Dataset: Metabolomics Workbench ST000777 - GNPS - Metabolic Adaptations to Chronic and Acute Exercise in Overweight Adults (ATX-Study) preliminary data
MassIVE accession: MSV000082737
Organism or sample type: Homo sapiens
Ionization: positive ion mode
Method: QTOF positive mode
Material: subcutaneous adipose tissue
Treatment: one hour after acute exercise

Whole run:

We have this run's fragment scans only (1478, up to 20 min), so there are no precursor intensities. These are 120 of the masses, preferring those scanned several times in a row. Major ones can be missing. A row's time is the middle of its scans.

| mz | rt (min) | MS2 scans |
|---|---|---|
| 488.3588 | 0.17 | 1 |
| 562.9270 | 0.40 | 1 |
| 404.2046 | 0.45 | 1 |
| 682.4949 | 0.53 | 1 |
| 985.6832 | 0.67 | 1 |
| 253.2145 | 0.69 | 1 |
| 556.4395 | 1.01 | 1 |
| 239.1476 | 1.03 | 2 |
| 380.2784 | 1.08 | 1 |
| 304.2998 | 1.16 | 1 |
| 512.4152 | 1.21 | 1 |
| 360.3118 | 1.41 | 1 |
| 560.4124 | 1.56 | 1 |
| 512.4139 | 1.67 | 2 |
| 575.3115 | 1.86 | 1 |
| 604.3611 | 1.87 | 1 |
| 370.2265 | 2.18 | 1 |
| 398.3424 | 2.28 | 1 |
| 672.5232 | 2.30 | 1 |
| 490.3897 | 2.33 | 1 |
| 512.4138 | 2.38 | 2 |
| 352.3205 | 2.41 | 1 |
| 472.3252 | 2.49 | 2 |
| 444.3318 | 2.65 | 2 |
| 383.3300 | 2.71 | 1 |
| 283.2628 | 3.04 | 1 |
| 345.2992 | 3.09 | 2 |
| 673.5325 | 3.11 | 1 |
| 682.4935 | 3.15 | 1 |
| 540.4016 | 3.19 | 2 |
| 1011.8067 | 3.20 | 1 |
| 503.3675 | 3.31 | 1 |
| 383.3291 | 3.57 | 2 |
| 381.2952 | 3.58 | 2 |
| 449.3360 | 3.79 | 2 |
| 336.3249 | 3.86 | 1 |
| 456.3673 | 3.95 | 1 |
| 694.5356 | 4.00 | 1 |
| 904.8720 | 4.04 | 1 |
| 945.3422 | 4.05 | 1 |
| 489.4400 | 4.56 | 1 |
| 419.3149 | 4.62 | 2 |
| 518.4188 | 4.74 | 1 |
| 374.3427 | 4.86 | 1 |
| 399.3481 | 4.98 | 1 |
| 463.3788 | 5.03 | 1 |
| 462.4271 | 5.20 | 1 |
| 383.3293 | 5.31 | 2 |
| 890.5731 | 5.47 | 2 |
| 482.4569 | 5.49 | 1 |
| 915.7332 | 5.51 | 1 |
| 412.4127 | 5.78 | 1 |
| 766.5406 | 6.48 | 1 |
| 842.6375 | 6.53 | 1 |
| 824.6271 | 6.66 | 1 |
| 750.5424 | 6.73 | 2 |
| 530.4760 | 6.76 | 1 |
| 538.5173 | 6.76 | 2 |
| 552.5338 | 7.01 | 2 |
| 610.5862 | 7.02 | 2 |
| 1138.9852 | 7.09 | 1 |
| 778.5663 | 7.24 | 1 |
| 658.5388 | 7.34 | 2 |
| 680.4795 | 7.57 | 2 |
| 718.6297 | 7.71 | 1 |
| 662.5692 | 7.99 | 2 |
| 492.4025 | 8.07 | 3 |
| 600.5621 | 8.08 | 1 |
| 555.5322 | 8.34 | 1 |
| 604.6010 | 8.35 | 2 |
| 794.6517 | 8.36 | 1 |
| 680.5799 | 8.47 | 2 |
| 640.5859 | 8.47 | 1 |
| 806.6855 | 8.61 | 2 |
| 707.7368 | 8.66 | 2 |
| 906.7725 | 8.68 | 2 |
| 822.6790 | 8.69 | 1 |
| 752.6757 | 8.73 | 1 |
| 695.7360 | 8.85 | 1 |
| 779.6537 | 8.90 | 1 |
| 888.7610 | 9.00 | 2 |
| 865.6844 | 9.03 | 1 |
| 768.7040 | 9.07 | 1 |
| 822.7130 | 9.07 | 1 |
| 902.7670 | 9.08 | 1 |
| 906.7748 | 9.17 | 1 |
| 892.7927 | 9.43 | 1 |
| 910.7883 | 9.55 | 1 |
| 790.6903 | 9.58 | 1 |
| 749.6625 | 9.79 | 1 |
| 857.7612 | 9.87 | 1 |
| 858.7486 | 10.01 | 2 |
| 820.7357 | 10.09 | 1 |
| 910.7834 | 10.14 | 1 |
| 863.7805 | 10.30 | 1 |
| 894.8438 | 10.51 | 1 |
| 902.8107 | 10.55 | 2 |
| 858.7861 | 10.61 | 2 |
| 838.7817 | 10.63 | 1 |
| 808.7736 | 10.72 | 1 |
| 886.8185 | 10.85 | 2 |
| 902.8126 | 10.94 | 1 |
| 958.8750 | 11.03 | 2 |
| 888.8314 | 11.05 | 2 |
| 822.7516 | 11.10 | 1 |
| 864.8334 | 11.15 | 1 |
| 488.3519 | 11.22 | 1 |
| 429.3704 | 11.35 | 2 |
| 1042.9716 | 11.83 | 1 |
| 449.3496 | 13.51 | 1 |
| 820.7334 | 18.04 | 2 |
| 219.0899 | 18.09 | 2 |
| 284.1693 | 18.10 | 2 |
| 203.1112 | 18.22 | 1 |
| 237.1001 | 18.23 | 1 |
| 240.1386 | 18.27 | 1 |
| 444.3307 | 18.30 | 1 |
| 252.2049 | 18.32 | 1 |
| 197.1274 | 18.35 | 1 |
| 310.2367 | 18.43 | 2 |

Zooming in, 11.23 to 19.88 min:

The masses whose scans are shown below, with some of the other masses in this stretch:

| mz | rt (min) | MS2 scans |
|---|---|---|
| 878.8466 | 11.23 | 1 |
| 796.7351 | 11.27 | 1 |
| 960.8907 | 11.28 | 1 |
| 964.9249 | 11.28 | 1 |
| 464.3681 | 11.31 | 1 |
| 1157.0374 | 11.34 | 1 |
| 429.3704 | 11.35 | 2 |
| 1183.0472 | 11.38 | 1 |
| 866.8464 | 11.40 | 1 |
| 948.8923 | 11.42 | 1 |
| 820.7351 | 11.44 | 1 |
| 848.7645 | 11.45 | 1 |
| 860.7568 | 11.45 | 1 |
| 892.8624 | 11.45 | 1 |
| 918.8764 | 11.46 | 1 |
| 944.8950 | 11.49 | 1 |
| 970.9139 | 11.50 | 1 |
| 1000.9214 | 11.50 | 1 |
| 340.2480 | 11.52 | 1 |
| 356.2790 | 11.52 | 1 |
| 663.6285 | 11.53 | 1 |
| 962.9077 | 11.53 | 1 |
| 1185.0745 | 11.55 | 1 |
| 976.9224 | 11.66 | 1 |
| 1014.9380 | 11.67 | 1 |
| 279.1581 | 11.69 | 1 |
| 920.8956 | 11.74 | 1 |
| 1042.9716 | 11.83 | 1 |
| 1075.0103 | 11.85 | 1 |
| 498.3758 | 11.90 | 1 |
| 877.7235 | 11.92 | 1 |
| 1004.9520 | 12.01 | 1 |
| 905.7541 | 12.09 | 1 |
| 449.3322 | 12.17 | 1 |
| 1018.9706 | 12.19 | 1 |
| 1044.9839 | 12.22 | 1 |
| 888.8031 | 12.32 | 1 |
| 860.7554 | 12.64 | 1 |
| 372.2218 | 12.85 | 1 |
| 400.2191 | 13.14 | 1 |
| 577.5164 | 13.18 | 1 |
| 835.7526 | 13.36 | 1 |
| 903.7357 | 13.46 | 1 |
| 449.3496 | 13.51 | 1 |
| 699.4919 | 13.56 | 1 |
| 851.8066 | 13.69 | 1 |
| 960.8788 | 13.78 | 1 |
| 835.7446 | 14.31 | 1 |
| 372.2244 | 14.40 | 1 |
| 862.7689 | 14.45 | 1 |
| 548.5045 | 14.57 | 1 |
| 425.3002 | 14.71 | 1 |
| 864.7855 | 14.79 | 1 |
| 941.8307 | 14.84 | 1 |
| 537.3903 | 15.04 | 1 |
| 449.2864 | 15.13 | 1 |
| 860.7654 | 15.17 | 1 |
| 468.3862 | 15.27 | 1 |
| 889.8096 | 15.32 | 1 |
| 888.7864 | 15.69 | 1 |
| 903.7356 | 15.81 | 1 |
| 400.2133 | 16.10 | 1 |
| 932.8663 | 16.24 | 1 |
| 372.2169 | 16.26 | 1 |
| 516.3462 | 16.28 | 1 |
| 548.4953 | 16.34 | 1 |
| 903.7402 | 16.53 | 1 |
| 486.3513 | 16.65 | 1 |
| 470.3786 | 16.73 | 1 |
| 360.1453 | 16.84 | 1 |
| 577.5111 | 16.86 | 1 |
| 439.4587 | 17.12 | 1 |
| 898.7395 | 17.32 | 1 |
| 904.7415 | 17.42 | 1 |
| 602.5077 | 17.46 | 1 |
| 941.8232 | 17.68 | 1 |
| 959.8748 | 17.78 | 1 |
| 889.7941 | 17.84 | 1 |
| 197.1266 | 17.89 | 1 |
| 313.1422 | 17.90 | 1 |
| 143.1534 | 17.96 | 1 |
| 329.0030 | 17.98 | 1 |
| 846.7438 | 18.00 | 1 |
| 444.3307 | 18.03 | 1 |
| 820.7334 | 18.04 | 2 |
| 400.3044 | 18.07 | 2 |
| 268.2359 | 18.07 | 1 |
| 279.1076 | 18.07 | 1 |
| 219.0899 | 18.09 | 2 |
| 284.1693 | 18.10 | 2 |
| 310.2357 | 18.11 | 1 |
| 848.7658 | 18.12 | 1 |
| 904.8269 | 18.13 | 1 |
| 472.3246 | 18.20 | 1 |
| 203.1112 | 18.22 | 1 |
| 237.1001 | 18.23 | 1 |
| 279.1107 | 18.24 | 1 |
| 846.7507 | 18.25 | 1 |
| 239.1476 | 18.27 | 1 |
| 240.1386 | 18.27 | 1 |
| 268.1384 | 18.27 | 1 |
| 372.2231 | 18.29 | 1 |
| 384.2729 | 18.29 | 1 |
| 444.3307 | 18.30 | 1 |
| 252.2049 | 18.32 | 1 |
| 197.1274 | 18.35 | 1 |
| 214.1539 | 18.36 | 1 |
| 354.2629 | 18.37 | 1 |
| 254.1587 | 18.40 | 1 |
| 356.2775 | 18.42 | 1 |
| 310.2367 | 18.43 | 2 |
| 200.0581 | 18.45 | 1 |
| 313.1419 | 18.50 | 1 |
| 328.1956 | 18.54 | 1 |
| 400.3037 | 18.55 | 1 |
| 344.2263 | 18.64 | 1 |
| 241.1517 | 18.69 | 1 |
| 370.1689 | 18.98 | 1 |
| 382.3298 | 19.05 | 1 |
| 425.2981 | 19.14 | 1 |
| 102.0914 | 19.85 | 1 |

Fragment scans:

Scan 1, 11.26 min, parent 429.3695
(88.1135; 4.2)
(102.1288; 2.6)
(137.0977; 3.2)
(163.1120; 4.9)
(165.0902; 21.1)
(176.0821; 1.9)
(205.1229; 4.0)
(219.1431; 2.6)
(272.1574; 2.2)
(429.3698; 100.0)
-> Small ions: 163.1120 C11H15O+. Formula: undetermined. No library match.

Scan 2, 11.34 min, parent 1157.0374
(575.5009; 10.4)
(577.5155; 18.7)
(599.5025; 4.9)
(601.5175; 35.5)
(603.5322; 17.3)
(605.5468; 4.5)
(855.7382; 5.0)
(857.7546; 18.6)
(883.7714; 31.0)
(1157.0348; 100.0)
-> Likely formula C73H134O8 ([M+NH4]+, ion C73H138NO8+).

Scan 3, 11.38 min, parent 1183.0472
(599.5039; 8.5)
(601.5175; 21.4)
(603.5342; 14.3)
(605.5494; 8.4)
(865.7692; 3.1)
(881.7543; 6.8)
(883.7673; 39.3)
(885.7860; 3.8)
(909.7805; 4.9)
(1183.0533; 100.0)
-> Composition C75H140NO8+; not identified further.

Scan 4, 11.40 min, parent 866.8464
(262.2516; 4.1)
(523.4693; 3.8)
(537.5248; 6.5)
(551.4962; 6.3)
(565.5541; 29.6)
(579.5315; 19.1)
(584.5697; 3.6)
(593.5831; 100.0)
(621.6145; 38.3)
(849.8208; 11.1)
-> Best ion formula, uncertain: C55H112NO5+. A better scan would help confirm this.

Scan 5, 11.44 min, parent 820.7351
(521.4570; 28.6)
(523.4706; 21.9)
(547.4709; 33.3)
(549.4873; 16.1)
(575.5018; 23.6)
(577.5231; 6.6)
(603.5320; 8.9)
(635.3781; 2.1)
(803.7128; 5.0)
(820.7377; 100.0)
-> Lipid: TG 48:2 (C51H94O6, [M+NH4]+). Only the total of carbons and double bonds is known.
Peak assignments:
  521.4570: C33H61O4+
  523.4706: C33H63O4+
  547.4709: C35H63O4+
  549.4873: C35H65O4+
  575.5018: C37H67O4+
  603.5320: C39H71O4+
  803.7128: C51H95O6+ (loss of NH3)
  820.7377: C51H98NO6+ precursor

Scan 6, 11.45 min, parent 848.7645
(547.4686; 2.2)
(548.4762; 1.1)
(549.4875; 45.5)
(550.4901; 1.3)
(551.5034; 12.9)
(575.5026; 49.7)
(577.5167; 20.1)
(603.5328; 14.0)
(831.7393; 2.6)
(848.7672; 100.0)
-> [M+NH4]+ of TG 50:2, C53H98O6 (rule-based lipid annotation).
Peak assignments:
  549.4875: C35H65O4+
  551.5034: C35H67O4+
  575.5026: C37H67O4+
  577.5167: C37H69O4+
  603.5328: C39H71O4+
  831.7393: C53H99O6+ (loss of NH3)
  848.7672: C53H102NO6+ precursor

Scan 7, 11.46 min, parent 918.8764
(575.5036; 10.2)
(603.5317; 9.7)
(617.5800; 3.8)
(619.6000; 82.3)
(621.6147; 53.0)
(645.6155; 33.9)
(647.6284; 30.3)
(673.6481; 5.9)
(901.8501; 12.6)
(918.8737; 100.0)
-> Formula: undetermined. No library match.

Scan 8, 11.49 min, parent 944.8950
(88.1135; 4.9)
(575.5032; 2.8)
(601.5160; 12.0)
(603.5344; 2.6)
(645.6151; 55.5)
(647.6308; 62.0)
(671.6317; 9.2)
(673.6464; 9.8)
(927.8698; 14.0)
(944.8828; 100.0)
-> Best ion formula, uncertain: C61H118NO5+.
Peak assignments:
  575.5032: C37H67O4+
  603.5344: C39H71O4+
  645.6151: C43H81O3+
  647.6308: C43H83O3+
  671.6317: C45H83O3+
  673.6464: C45H85O3+
  927.8698: C61H115O5+ (loss of NH3)

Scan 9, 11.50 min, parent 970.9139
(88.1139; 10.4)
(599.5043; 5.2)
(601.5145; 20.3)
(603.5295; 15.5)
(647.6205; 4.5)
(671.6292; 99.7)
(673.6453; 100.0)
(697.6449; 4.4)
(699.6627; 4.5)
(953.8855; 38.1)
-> Best ion formula, uncertain: C63H120NO5+. Another ion of the same compound would help confirm this.

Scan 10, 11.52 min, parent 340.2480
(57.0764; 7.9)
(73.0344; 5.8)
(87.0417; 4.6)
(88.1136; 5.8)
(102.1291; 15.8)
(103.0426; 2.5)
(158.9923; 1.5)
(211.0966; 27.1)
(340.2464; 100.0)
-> Best ion formula, uncertain: C19H34NO4+. A better scan would help confirm this.

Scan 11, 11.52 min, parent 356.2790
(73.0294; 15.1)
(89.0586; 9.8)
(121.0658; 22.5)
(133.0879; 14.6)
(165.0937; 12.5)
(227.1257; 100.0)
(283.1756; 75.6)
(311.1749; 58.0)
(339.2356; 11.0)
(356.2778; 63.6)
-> Best ion formula, uncertain: C20H38NO4+. This spectrum alone may not be enough to confirm it.

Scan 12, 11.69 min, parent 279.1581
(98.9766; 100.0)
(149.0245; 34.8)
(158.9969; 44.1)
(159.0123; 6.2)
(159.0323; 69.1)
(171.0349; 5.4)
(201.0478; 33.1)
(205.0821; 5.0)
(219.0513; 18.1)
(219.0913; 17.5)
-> Probably not a sample metabolite as such: calcium adduct ion, CaC10H27N2O4+.

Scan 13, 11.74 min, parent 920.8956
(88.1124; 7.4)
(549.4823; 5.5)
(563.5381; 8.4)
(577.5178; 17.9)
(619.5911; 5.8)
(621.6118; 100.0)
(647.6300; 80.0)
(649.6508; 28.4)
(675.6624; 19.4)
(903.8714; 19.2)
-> Precursor loses NH3 to 903.8714. Small ions: 88.1124 C5H14N+. Formula: undetermined. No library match.

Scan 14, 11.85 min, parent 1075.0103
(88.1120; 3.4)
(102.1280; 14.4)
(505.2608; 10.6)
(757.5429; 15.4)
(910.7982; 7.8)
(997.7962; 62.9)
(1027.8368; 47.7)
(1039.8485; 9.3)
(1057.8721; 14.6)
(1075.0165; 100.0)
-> Small ions: 102.1280 C6H16N+, 88.1120 C5H14N+. Formula: undetermined. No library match.

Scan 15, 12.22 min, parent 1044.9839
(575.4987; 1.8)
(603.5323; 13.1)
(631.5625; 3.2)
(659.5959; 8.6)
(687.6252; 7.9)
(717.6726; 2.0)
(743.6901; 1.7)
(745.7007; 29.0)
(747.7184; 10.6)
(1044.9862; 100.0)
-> Composition C67H130NO6+; not identified further.

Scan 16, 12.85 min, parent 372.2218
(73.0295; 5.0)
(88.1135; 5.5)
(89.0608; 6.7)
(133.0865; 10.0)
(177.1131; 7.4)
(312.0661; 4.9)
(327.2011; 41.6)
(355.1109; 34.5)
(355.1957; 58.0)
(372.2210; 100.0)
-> Likely formula C15H30O9 ([M+NH4]+, ion C15H34NO9+).
Peak assignments:
  133.0865: C6H13O3+
  177.1131: C8H17O4+
  327.2011: C14H31O8+ (loss of CH3NO)
  355.1957: C15H31O9+ (loss of NH3)
  372.2210: C15H34NO9+ precursor
Ranked candidates for C15H30O9 [M+NH4]+:
  O=COCCOCCOCCOCCOCCOCCOCCO (in silico) (0.22)
  something else (0.78)

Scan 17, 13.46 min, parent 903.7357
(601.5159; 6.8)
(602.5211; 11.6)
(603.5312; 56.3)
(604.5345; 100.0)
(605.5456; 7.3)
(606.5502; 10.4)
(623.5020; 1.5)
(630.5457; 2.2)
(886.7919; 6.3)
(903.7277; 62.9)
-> Composition C57H100NaO6+; not identified further. Another ion of the same compound would help confirm this.

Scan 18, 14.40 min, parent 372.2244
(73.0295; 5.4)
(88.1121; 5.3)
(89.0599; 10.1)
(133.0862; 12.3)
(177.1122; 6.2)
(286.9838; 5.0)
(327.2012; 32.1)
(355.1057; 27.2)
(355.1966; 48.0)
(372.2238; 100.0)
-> Small ions: 133.0862 C6H13O3+, 89.0599 C4H9O2+, 88.1121 C5H14N+. Commonly read as 133.0862 (polyethylene glycol unit), 89.0599 (polyethylene glycol unit), though other structures fit. Formula: undetermined. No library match.

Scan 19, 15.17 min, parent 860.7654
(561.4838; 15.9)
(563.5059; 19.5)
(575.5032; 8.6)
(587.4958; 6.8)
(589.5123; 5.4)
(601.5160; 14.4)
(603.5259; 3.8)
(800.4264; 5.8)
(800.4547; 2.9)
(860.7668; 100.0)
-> Level 3: TG 51:3 | C54H98O6 | [M+NH4]+. Sum composition; the individual chains are not resolved.
Peak assignments:
  563.5059: C36H67O4+
  575.5032: C37H67O4+
  601.5160: C39H69O4+
  603.5259: C38H69NO4+•
  860.7668: C54H102NO6+ precursor

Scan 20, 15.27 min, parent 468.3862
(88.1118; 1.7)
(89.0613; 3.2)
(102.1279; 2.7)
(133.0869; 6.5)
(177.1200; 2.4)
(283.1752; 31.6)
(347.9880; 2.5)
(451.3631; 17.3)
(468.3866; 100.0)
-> Precursor loses NH3 to 451.3631. Small ions: 133.0869 C6H13O3+, 102.1279 C6H16N+, 88.1118 C5H14N+. Commonly read as 133.0869 (polyethylene glycol unit), though other structures fit. Formula: undetermined. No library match.

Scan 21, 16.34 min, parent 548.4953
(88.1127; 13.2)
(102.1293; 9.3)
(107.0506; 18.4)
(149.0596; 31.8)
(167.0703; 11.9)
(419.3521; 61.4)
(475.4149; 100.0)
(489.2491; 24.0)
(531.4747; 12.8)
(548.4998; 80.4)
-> Small ions: 88.1127 C5H14N+. Formula: undetermined. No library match.

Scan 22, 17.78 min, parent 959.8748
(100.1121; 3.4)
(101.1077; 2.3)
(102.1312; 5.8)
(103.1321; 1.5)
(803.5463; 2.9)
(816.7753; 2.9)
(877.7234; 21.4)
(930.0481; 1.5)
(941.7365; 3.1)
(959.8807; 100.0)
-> Small ions: 101.1077 C5H13N2+, 100.1121 C6H14N+. Formula: undetermined. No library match.

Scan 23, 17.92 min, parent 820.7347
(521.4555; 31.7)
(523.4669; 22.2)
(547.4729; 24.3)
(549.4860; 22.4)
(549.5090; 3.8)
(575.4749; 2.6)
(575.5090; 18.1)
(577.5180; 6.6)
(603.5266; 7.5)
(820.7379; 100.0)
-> Composition C51H98NO6+; not identified further. Likely class: Glycerolipids.
Peak assignments:
  521.4555: C33H61O4+
  547.4729: C35H63O4+
  549.4860: C35H65O4+
  577.5180: C37H69O4+
  820.7379: C51H98NO6+ precursor

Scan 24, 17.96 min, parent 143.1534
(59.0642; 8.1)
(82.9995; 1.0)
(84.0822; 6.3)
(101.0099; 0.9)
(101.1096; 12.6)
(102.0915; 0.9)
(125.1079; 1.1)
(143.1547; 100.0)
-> Best ion formula, uncertain: C8H19N2+. A better scan would help confirm this.

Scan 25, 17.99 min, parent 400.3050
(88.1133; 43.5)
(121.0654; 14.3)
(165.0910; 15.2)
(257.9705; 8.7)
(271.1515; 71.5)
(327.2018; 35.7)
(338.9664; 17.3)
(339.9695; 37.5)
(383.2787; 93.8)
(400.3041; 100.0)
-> Precursor loses NH3 to 383.2787. Small ions: 121.0654 C8H9O+. Formula: undetermined. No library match.

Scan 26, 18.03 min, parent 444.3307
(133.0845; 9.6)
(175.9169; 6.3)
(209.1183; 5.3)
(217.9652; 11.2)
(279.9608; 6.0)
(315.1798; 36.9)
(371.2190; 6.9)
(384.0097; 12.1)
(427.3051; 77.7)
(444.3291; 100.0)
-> Precursor loses NH3 to 427.3051. Formula candidates: C24H46NO6+, score 0.59. The first would be C24H42O6 as [M+NH4]+. Assuming C24H46NO6+: fragment formulas: 427.3051 C24H43O6+, 315.1798 C16H27O6+, 209.1183 C12H17O3+. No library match.

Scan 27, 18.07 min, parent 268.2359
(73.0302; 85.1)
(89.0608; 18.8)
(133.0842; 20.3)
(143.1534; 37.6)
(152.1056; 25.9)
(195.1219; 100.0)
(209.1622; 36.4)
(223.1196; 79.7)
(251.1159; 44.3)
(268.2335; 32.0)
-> Small ions: 143.1534 C8H19N2+. Formula: undetermined. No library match.

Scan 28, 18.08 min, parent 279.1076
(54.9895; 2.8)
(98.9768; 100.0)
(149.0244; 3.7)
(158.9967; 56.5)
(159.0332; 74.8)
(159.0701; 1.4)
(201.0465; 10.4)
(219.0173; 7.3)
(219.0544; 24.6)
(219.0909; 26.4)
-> Likely metal adduct ion.

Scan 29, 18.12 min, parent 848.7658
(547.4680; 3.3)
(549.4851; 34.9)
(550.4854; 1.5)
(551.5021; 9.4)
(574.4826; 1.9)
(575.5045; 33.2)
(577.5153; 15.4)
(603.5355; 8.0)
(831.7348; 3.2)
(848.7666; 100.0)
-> [M+NH4]+ of TG 50:2, C53H98O6 (rule-based lipid annotation).
Peak assignments:
  549.4851: C35H65O4+
  550.4854: C34H64NO4+
  551.5021: C35H67O4+
  575.5045: C37H67O4+
  603.5355: C39H71O4+
  848.7666: C53H102NO6+ precursor

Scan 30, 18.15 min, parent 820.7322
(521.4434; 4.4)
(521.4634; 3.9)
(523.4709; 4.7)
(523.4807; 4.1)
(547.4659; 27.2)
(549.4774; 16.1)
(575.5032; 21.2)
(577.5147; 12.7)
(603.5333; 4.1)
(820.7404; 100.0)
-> Composition C51H98NO6+; not identified further. Likely class: Glycerolipids.
Peak assignments:
  521.4434: C32H59NO4+•
  523.4709: C33H63O4+
  549.4774: C34H63NO4+•
  575.5032: C37H67O4+
  603.5333: C39H71O4+
  820.7404: C51H98NO6+ precursor

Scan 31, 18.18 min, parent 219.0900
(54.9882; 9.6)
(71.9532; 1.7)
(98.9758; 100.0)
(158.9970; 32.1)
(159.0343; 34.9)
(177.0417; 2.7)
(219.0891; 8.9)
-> Likely metal adduct ion.

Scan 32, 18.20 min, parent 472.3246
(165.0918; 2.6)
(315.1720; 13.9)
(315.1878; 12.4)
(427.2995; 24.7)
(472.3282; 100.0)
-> Best ion formula, uncertain: C25H46NO7+. A better scan would help confirm this.

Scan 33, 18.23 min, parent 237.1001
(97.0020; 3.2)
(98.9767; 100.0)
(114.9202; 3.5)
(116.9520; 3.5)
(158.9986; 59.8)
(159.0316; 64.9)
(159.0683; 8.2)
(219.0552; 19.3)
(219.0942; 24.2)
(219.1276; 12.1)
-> Probably not a sample metabolite as such: calcium adduct ion, CaC9H20NO2Na+.

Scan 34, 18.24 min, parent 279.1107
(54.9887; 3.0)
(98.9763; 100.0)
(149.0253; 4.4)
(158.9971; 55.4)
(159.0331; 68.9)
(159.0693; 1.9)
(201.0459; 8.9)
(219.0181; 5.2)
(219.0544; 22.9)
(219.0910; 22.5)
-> Likely metal adduct ion.

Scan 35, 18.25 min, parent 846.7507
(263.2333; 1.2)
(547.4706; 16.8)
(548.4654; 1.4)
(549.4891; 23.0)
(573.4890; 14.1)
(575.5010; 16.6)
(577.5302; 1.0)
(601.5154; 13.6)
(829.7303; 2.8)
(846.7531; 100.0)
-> [M+NH4]+ of TG 50:3, C53H96O6 (rule-based lipid annotation). Sum composition; the individual chains are not resolved.
Peak assignments:
  547.4706: C35H63O4+
  548.4654: C34H62NO4+
  549.4891: C35H65O4+
  573.4890: C37H65O4+
  575.5010: C37H67O4+
  829.7303: C53H97O6+ (loss of NH3)
  846.7531: C53H100NO6+ precursor

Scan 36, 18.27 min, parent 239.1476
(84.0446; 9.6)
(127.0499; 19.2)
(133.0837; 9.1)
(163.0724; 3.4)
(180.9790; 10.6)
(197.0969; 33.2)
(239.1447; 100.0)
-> Small ions: 84.0446 C4H6NO+. Commonly read as 84.0446 (glutamate or glutamine fragment), though other structures fit. Formula: undetermined. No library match.

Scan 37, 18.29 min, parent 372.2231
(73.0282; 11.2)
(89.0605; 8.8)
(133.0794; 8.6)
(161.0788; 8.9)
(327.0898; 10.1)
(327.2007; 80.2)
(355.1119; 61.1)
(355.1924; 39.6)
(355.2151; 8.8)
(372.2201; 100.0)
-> Small ions: 89.0605 C4H9O2+, 73.0282 C3H5O2+. Formula: undetermined. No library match.

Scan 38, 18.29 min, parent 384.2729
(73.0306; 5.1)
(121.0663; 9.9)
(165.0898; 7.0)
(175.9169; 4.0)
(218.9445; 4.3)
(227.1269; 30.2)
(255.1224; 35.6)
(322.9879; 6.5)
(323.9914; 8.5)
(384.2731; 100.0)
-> Best ion formula, uncertain: C21H38NO5+. A better scan would help confirm this.
Peak assignments:
  227.1269: C12H19O4+
  255.1224: C13H19O5+
  384.2731: C21H38NO5+ precursor

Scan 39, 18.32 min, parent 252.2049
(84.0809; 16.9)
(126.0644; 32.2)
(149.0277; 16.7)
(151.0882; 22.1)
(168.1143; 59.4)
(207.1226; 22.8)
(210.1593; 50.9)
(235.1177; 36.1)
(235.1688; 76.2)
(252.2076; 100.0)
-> Precursor loses C3H6 to 210.1593. Small ions: 84.0809 C5H10N+. Commonly read as 84.0809 (lysine or pipecolate immonium), though other structures fit. Formula: undetermined. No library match.

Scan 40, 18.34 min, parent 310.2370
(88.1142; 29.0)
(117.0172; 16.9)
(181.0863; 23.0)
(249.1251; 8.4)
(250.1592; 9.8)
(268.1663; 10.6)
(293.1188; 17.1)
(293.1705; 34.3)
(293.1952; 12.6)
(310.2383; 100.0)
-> Formula: undetermined. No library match.

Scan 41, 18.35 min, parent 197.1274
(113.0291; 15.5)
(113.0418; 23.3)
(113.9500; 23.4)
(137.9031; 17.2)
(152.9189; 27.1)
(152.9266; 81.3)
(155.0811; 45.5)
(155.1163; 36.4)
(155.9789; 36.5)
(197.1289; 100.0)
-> Best ion formula, uncertain: C10H17N2O2+. Another ion of the same compound would help confirm this.

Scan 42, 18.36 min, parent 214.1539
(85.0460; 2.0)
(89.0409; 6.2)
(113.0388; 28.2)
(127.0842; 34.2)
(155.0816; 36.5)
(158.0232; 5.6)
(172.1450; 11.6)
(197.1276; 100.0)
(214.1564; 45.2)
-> Best ion formula, uncertain: C10H20N3O2+.
Peak assignments:
  113.0388: C9H5+
  155.0816: C7H11N2O2+ (loss of C3H9N)
  172.1450: C8H18N3O+ (loss of C2H2O)
  197.1276: C10H17N2O2+ (loss of NH3)
  214.1564: C10H20N3O2+ precursor

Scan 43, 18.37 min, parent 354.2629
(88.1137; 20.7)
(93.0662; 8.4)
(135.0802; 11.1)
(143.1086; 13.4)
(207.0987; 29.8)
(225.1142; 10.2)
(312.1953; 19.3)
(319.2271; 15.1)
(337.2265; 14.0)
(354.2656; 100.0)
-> Best ion formula, uncertain: C20H36NO4+.

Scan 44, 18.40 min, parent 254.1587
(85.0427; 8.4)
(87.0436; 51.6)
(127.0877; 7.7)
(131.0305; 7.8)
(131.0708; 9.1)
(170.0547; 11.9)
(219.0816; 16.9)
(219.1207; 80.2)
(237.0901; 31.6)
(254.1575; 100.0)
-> Formula: undetermined. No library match.

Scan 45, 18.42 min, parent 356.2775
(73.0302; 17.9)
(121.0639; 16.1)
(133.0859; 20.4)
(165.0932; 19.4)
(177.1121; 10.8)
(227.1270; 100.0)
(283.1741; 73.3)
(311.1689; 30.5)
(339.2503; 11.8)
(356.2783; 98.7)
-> Tentatively CC(C)(C)CC(C)(C)c1ccc(OCCOCCOCCO)cc1 or a related isomer (C20H34O4, [M+NH4]+).

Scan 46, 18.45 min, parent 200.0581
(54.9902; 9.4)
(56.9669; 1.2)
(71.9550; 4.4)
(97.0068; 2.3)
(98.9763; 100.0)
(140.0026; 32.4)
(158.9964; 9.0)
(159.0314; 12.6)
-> Probably not a sample metabolite as such: calcium adduct ion, CaC7H14NO3+.

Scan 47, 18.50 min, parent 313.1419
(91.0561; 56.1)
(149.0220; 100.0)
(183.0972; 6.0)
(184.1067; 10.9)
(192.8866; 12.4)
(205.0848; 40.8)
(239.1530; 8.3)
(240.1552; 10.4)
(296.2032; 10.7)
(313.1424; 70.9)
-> Composition C19H21O4+; not identified further. A better scan would help confirm this.

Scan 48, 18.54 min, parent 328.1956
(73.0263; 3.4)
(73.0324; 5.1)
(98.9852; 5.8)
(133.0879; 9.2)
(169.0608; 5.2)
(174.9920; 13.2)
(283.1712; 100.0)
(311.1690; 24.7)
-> Best ion formula, uncertain: C13H30NO8+. This spectrum alone may not be enough to confirm it.

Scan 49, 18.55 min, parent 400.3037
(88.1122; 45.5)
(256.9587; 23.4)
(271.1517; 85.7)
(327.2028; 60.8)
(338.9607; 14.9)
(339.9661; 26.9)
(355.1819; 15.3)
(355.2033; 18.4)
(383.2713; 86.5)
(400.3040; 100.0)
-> Best ion formula, uncertain: C22H42NO5+. A better scan would help confirm this.

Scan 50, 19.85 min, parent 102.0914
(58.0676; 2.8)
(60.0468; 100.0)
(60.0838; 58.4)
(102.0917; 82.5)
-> Best ion formula, uncertain: C5H12NO+.

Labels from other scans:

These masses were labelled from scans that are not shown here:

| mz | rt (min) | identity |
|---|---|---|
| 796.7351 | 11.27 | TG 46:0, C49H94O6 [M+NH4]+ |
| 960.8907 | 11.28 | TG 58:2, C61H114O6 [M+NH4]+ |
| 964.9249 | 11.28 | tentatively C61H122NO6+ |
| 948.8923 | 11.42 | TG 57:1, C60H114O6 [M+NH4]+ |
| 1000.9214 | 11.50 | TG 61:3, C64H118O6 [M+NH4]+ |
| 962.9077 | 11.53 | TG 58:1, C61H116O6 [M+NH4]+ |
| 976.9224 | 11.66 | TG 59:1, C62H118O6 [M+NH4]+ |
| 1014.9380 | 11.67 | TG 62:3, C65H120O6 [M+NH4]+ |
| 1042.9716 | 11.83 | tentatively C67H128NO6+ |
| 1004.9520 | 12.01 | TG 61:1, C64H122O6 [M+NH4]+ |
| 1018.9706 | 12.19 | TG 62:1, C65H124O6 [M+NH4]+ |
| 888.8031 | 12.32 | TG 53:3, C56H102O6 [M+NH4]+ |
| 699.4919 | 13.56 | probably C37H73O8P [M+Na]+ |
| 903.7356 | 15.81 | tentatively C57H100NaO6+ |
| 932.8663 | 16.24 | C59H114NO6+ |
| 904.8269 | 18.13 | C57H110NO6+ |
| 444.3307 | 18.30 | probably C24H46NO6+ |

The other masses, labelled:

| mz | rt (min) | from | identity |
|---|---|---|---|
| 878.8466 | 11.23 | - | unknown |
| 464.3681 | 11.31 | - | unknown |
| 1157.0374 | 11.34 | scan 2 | probably C73H134O8 [M+NH4]+ |
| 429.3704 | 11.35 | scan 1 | unknown |
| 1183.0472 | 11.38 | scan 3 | probably C75H140NO8+ |
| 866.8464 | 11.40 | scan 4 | tentatively C55H112NO5+ |
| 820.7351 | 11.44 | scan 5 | TG 48:2, C51H94O6 [M+NH4]+ |
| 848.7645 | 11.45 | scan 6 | TG 50:2, C53H98O6 [M+NH4]+ |
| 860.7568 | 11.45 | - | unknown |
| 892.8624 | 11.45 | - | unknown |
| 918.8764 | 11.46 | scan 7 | unknown |
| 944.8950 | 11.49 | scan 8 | tentatively C61H118NO5+ |
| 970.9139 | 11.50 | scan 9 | tentatively C63H120NO5+ |
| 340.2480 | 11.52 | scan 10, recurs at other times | tentatively C19H34NO4+ (perhaps background, or a peak's tail) |
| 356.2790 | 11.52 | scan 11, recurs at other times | tentatively C20H38NO4+ (perhaps background, or a peak's tail) |
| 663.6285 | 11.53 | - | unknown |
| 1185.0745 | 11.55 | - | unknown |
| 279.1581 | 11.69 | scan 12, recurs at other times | probably a calcium adduct ion (perhaps background, or a peak's tail) |
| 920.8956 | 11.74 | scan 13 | unknown |
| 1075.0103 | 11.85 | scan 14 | unknown |
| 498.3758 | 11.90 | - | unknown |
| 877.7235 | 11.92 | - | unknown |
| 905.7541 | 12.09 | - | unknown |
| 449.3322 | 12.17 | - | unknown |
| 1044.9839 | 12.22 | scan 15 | probably C67H130NO6+ |
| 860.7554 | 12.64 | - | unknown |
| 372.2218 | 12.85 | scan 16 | probably C15H30O9 [M+NH4]+ |
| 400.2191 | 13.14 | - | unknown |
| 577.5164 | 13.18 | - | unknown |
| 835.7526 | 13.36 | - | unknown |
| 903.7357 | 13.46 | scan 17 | probably C57H100NaO6+ |
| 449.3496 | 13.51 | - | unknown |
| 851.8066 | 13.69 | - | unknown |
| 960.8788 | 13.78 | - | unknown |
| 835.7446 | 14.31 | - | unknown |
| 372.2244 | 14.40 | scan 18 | unknown |
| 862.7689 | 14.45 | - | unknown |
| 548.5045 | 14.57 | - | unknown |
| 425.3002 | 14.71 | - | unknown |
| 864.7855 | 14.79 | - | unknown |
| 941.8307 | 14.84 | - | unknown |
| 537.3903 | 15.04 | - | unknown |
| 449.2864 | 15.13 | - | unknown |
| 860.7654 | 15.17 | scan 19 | TG 51:3, C54H98O6 [M+NH4]+ |
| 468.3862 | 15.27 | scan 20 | unknown |
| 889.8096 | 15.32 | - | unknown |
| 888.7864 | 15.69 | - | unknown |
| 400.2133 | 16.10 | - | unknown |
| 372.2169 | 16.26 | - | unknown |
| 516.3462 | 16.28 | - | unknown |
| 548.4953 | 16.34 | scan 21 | unknown |
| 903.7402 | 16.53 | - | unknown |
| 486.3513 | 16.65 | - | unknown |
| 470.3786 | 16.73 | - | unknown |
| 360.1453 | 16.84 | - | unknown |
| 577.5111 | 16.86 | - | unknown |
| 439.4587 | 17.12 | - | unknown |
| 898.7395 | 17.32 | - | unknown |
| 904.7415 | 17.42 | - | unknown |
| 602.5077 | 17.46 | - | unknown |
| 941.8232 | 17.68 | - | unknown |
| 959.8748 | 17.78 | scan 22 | unknown |
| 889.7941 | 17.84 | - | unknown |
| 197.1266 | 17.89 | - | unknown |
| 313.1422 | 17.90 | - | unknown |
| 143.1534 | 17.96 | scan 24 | tentatively C8H19N2+ |
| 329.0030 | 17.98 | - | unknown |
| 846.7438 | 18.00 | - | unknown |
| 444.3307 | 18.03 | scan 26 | unknown |
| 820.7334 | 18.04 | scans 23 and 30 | C51H98NO6+ |
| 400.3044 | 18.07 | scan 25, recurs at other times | unknown (perhaps background, or a peak's tail) |
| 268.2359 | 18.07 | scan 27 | unknown |
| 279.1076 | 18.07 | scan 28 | probably a metal adduct ion |
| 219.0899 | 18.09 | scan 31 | probably a metal adduct ion |
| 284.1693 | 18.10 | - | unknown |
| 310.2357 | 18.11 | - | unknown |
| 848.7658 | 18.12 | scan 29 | TG 50:2, C53H98O6 [M+NH4]+ |
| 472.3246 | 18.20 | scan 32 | tentatively C25H46NO7+ |
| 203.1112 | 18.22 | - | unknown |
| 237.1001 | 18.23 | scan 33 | probably a calcium adduct ion |
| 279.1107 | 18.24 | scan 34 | probably a metal adduct ion |
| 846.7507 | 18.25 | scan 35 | TG 50:3, C53H96O6 [M+NH4]+ |
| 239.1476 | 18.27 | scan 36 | unknown |
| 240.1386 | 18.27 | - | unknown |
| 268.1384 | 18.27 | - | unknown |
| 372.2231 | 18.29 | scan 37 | unknown |
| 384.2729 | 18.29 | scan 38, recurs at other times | tentatively C21H38NO5+ (perhaps background, or a peak's tail) |
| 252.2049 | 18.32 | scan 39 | unknown |
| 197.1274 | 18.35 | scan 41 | tentatively C10H17N2O2+ |
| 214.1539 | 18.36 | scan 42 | tentatively C10H20N3O2+ |
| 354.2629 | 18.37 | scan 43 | tentatively C20H36NO4+ |
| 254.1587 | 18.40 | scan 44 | unknown |
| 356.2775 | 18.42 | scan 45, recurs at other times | tentatively CC(C)(C)CC(C)(C)c1ccc(OCCOCCOCCO)cc1 or an isomer, C20H34O4 [M+NH4]+, usually a lab contaminant (perhaps background, or a peak's tail) |
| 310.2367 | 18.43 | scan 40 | unknown |
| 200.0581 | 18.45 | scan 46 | probably a calcium adduct ion |
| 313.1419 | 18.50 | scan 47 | probably C19H21O4+ |
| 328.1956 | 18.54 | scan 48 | tentatively C13H30NO8+ |
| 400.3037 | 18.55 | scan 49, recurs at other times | tentatively C22H42NO5+ (perhaps background, or a peak's tail) |
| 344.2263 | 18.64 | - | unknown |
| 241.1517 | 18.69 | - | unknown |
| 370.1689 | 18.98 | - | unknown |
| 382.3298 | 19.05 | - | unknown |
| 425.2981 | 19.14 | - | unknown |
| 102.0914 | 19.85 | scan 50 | tentatively C5H12NO+ |